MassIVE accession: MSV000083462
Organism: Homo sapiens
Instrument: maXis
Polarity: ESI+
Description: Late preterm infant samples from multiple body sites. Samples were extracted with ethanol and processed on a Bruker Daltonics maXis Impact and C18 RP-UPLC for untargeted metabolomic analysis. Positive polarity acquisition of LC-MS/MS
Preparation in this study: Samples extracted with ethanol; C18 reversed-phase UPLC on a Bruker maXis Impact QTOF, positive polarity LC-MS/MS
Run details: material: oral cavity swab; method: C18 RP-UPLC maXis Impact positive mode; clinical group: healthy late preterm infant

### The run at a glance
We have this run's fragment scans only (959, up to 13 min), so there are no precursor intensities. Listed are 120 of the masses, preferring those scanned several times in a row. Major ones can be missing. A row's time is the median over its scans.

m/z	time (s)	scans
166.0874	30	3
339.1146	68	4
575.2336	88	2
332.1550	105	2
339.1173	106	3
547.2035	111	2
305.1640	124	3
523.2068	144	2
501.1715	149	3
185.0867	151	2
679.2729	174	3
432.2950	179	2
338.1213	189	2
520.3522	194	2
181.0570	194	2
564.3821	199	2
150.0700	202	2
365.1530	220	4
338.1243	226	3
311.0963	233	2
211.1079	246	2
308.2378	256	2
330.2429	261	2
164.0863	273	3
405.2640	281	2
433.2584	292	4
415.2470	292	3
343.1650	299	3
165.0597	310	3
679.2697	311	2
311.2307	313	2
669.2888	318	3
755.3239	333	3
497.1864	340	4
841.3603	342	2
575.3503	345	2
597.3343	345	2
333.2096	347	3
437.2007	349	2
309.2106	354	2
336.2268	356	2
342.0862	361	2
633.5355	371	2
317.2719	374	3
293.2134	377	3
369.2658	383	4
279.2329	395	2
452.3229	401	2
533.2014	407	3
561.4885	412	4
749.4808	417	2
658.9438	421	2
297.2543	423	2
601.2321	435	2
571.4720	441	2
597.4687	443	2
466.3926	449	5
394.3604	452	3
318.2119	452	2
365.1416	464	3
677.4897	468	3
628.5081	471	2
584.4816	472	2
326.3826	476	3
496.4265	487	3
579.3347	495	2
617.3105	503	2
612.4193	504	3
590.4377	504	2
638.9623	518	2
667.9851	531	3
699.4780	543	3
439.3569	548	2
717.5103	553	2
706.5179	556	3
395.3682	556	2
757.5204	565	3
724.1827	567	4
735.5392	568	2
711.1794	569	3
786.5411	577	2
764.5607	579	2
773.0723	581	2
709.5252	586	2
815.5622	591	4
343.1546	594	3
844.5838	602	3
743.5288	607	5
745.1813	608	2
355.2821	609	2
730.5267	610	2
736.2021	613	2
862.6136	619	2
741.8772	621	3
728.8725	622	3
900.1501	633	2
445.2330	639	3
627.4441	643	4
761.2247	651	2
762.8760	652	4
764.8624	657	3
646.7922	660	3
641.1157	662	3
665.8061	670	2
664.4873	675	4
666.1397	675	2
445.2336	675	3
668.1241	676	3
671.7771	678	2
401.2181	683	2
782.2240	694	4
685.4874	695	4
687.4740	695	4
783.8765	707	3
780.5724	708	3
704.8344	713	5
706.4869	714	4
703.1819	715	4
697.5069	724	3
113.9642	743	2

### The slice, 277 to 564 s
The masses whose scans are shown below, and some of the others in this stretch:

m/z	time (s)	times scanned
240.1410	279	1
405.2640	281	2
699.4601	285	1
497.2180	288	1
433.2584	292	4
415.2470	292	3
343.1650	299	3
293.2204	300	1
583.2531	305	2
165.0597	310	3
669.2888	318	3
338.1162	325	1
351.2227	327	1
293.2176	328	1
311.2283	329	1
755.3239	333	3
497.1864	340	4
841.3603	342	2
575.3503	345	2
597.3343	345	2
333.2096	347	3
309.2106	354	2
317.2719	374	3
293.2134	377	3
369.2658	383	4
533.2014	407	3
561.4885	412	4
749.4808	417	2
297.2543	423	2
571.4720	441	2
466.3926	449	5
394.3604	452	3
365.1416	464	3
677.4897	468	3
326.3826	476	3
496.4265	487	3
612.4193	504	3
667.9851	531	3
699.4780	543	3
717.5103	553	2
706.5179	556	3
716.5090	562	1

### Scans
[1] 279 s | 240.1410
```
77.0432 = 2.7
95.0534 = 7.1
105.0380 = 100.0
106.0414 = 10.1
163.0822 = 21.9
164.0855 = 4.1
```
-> Formula candidates: C13H22NOS+, score 0.19.

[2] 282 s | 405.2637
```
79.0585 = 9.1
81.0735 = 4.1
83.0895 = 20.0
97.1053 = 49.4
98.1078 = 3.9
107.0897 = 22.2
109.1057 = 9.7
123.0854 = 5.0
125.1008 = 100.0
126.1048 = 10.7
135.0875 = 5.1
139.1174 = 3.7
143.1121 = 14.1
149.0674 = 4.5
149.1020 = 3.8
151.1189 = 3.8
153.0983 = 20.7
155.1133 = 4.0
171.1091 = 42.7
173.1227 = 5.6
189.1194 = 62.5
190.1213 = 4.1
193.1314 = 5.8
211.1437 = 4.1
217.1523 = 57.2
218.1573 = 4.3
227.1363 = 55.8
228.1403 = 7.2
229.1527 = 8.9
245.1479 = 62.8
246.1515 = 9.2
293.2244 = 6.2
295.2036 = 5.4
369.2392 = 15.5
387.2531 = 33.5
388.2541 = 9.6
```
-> Tentative composition C24H37O5+. A better scan would help confirm this. Much of the strong signal is not assigned to this ion.

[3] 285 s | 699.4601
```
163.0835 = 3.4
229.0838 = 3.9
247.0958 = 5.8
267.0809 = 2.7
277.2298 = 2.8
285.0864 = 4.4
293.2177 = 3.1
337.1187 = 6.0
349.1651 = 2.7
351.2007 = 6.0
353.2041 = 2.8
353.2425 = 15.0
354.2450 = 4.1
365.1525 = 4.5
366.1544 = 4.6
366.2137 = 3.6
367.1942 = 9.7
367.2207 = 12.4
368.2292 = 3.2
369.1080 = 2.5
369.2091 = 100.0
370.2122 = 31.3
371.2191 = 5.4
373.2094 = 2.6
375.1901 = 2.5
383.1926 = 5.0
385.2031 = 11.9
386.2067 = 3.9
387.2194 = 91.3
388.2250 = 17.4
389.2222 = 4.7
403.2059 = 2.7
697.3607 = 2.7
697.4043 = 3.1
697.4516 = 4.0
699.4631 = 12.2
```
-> Formula candidates: C38H68O9P+, score 0.16.

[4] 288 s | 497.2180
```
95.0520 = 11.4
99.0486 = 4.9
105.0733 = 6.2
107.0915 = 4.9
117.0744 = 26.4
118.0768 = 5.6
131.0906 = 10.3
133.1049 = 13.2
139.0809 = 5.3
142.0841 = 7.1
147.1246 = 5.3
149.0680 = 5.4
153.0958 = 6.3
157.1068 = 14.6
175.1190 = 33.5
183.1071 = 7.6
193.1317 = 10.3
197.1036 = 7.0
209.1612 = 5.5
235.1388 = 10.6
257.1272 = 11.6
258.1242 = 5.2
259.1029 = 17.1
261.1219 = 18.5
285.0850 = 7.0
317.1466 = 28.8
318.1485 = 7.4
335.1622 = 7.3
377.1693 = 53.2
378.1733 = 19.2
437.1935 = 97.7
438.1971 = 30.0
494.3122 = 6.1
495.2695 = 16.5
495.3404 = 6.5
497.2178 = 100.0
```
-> Precursor loses C2H4O2 to 437.1935. By mass alone: 147.1246 C5H15N4O+.

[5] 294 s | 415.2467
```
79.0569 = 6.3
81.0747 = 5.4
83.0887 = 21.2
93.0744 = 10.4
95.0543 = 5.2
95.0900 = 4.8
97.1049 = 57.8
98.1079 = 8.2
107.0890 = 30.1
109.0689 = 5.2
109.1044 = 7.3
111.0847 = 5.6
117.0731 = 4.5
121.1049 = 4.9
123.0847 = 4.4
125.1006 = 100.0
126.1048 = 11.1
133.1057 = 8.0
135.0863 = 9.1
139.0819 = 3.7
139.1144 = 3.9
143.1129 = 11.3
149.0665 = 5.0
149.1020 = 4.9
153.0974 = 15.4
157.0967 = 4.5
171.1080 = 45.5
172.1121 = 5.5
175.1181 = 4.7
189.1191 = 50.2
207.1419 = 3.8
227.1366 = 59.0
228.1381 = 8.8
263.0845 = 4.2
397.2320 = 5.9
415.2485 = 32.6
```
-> Tentative composition C23H36NaO5+. This ion alone may not settle the call. Much of the strong signal is not assigned to this ion.

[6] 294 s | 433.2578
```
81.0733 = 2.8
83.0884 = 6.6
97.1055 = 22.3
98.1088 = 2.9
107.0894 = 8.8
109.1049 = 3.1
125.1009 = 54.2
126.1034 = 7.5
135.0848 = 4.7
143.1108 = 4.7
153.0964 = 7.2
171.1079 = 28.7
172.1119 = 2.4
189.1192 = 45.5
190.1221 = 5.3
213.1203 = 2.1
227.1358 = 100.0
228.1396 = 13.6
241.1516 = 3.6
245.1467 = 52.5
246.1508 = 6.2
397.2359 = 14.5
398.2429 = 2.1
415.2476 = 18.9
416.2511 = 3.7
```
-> Precursor loses H2O to 415.2476, 2 H2O to 397.2359.

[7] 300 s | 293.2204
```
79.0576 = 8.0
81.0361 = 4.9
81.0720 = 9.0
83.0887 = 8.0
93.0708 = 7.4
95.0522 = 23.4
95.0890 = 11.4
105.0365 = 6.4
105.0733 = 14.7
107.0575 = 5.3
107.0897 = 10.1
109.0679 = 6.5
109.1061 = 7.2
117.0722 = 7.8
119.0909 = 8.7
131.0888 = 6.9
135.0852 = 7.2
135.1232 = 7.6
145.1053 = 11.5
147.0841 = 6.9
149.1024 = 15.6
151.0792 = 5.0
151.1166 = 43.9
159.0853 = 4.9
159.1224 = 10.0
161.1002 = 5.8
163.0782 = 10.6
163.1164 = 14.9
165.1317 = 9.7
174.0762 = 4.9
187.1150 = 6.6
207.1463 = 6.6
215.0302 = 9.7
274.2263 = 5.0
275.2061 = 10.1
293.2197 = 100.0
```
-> By mass alone: 93.0708 C7H9+.

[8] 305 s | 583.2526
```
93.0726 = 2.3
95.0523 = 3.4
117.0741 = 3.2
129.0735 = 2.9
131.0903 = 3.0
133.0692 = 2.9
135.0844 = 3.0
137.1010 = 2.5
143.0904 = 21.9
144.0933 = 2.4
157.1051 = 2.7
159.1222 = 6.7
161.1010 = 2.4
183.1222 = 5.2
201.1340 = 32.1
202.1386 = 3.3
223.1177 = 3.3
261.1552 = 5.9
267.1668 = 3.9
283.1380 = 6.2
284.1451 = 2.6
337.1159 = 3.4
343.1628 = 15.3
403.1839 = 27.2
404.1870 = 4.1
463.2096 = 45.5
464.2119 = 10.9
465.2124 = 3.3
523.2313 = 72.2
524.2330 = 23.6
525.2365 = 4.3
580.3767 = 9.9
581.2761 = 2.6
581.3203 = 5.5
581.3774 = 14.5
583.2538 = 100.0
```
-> Tentative composition C33H35N4O6+. A better scan would help confirm this. (p = 0.73).
Assigned peaks: 183.1222: C8H15N4O+; 201.1340: C8H17N4O2+; 261.1552: C10H21N4O4+; 267.1668: C9H23N4O5+; 283.1380: C12H19N4O4+; 523.2313: C31H31N4O4+ (loss of C2H4O2); 583.2538: C33H35N4O6+ precursor

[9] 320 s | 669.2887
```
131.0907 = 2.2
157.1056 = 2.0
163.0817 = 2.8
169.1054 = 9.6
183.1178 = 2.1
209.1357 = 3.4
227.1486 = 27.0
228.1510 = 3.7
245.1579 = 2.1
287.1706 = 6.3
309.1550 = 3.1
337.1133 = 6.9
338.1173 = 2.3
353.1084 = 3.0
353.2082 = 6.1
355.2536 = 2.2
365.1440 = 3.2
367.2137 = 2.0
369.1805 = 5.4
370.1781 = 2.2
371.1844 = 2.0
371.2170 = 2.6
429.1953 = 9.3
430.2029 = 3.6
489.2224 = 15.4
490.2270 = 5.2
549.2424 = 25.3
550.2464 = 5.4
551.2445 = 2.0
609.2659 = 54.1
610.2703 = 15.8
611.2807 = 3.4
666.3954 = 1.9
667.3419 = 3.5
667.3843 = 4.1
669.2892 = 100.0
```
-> Precursor loses C2H4O2 to 609.2659, C6H12O6 to 489.2224.

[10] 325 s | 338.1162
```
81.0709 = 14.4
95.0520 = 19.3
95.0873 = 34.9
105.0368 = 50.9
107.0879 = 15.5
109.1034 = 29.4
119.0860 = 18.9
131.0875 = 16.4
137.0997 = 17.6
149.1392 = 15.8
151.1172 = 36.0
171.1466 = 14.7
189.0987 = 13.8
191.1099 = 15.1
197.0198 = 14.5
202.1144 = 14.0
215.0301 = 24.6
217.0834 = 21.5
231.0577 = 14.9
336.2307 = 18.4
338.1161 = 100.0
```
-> Tentative composition C16H15F2N5Na+. A better scan would help confirm this. (p = 0.67).
Candidates for C16H15F2N5 [M+Na]+, with the chance of each: Nc1cnn2ccc(N3CCCC3c3cc(F)ccc3F)nc12 (0.36); none of these (0.64)
Assigned peaks: 81.0709: C6H9+; 95.0873: C7H11+; 119.0860: C9H11+; 131.0875: C10H11+; 338.1161: C16H15F2N5Na+ precursor

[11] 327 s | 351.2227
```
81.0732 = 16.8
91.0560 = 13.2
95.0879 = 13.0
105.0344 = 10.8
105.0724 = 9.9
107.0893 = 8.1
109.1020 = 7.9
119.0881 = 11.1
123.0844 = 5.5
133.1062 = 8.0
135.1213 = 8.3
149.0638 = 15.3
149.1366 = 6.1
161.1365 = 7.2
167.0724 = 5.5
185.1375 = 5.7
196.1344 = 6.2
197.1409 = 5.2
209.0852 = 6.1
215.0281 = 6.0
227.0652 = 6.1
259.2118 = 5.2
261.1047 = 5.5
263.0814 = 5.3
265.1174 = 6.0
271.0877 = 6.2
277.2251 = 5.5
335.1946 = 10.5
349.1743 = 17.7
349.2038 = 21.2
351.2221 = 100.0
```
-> Composition C17H32N2NaO4+; not identified further. This ion alone may not settle the call.

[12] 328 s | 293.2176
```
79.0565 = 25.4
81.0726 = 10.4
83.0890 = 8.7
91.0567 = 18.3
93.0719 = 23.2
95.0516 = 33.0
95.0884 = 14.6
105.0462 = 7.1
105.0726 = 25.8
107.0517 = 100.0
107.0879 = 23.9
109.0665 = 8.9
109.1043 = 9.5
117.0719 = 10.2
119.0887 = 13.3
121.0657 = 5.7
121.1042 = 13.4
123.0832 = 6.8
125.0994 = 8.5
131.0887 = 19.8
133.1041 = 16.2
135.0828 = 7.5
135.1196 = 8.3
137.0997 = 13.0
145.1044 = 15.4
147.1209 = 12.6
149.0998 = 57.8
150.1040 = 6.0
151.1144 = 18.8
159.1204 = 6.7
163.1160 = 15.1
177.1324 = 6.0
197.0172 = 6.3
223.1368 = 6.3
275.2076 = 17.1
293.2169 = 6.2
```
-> Precursor loses H2O to 275.2076. By mass alone: 93.0719 C7H9+.

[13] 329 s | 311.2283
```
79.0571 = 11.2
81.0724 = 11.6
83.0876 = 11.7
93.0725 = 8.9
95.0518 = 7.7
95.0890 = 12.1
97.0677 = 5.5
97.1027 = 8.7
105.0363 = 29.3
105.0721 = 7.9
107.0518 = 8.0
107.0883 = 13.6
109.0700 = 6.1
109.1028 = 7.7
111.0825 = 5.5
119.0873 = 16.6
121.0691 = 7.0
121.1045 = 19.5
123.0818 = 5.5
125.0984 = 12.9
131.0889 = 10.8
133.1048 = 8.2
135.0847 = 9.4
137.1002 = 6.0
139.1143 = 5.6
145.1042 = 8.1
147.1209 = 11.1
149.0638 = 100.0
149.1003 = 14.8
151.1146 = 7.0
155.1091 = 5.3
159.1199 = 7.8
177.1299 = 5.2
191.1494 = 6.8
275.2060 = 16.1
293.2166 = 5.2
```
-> Precursor loses 2 H2O to 275.2060. By mass alone: 111.0825 C7H11O+, 109.1028 C8H13+, 97.1027 C7H13+, 83.0876 C6H11+.

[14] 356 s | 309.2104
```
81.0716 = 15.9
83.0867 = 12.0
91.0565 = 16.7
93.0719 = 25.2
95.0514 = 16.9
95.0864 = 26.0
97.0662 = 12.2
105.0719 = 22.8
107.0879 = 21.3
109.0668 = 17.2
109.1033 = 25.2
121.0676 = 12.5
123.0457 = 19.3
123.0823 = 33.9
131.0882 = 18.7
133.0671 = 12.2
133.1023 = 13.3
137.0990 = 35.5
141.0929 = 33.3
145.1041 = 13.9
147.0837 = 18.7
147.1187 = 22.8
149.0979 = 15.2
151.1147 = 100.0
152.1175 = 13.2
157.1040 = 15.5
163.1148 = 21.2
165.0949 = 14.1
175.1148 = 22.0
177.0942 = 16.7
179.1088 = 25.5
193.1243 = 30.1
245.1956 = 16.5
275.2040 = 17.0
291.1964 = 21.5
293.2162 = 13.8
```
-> Precursor loses CH2O2 + H2O to 245.1956. By mass alone: 141.0929 C8H13O2+, 123.0823 C8H11O+, 109.1033 C8H13+, 109.0668 C7H9O+, 95.0864 C7H11+, 93.0719 C7H9+, 83.0867 C6H11+, 81.0716 C6H9+.

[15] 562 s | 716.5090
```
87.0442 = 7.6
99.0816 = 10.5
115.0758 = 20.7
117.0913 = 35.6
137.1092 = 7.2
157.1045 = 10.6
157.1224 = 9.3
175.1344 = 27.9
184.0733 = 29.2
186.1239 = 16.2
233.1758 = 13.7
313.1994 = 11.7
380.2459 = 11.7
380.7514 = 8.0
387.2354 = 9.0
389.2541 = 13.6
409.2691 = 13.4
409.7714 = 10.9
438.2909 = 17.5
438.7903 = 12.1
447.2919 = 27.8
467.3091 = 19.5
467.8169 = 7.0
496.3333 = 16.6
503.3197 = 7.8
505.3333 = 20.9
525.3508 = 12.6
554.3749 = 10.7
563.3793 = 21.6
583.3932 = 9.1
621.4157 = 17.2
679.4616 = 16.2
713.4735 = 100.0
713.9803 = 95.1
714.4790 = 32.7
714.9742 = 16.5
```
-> By mass alone: 137.1092 C8H13N2+, 87.0442 C4H7O2+.

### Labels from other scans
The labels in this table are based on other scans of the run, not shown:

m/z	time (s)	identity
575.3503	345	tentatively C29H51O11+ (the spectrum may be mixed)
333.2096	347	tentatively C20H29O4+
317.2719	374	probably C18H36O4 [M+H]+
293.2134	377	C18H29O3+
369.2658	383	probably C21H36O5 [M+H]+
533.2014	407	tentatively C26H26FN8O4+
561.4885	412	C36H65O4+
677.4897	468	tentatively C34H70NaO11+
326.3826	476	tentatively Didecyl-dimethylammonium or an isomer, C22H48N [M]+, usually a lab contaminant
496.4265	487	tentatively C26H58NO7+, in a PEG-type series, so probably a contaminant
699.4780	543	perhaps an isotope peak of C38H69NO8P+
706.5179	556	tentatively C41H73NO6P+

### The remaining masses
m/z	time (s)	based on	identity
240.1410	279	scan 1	not assigned
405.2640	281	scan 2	tentatively C24H37O5+ (the spectrum may be mixed)
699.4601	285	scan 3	not assigned
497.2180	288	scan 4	not assigned
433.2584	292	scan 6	not assigned
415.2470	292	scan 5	tentatively C23H36NaO5+ (the spectrum may be mixed)
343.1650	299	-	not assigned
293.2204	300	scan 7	not assigned
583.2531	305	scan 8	tentatively C33H35N4O6+
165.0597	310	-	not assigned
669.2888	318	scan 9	not assigned
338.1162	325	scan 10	tentatively C16H15F2N5Na+
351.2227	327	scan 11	probably C17H32N2NaO4+
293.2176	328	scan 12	not assigned
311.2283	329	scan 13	not assigned
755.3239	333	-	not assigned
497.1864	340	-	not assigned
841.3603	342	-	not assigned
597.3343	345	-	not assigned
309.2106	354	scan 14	not assigned
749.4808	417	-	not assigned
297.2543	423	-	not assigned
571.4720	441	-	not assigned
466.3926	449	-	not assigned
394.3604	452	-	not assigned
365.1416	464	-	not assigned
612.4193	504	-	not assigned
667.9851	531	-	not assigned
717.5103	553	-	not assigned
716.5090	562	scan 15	not assigned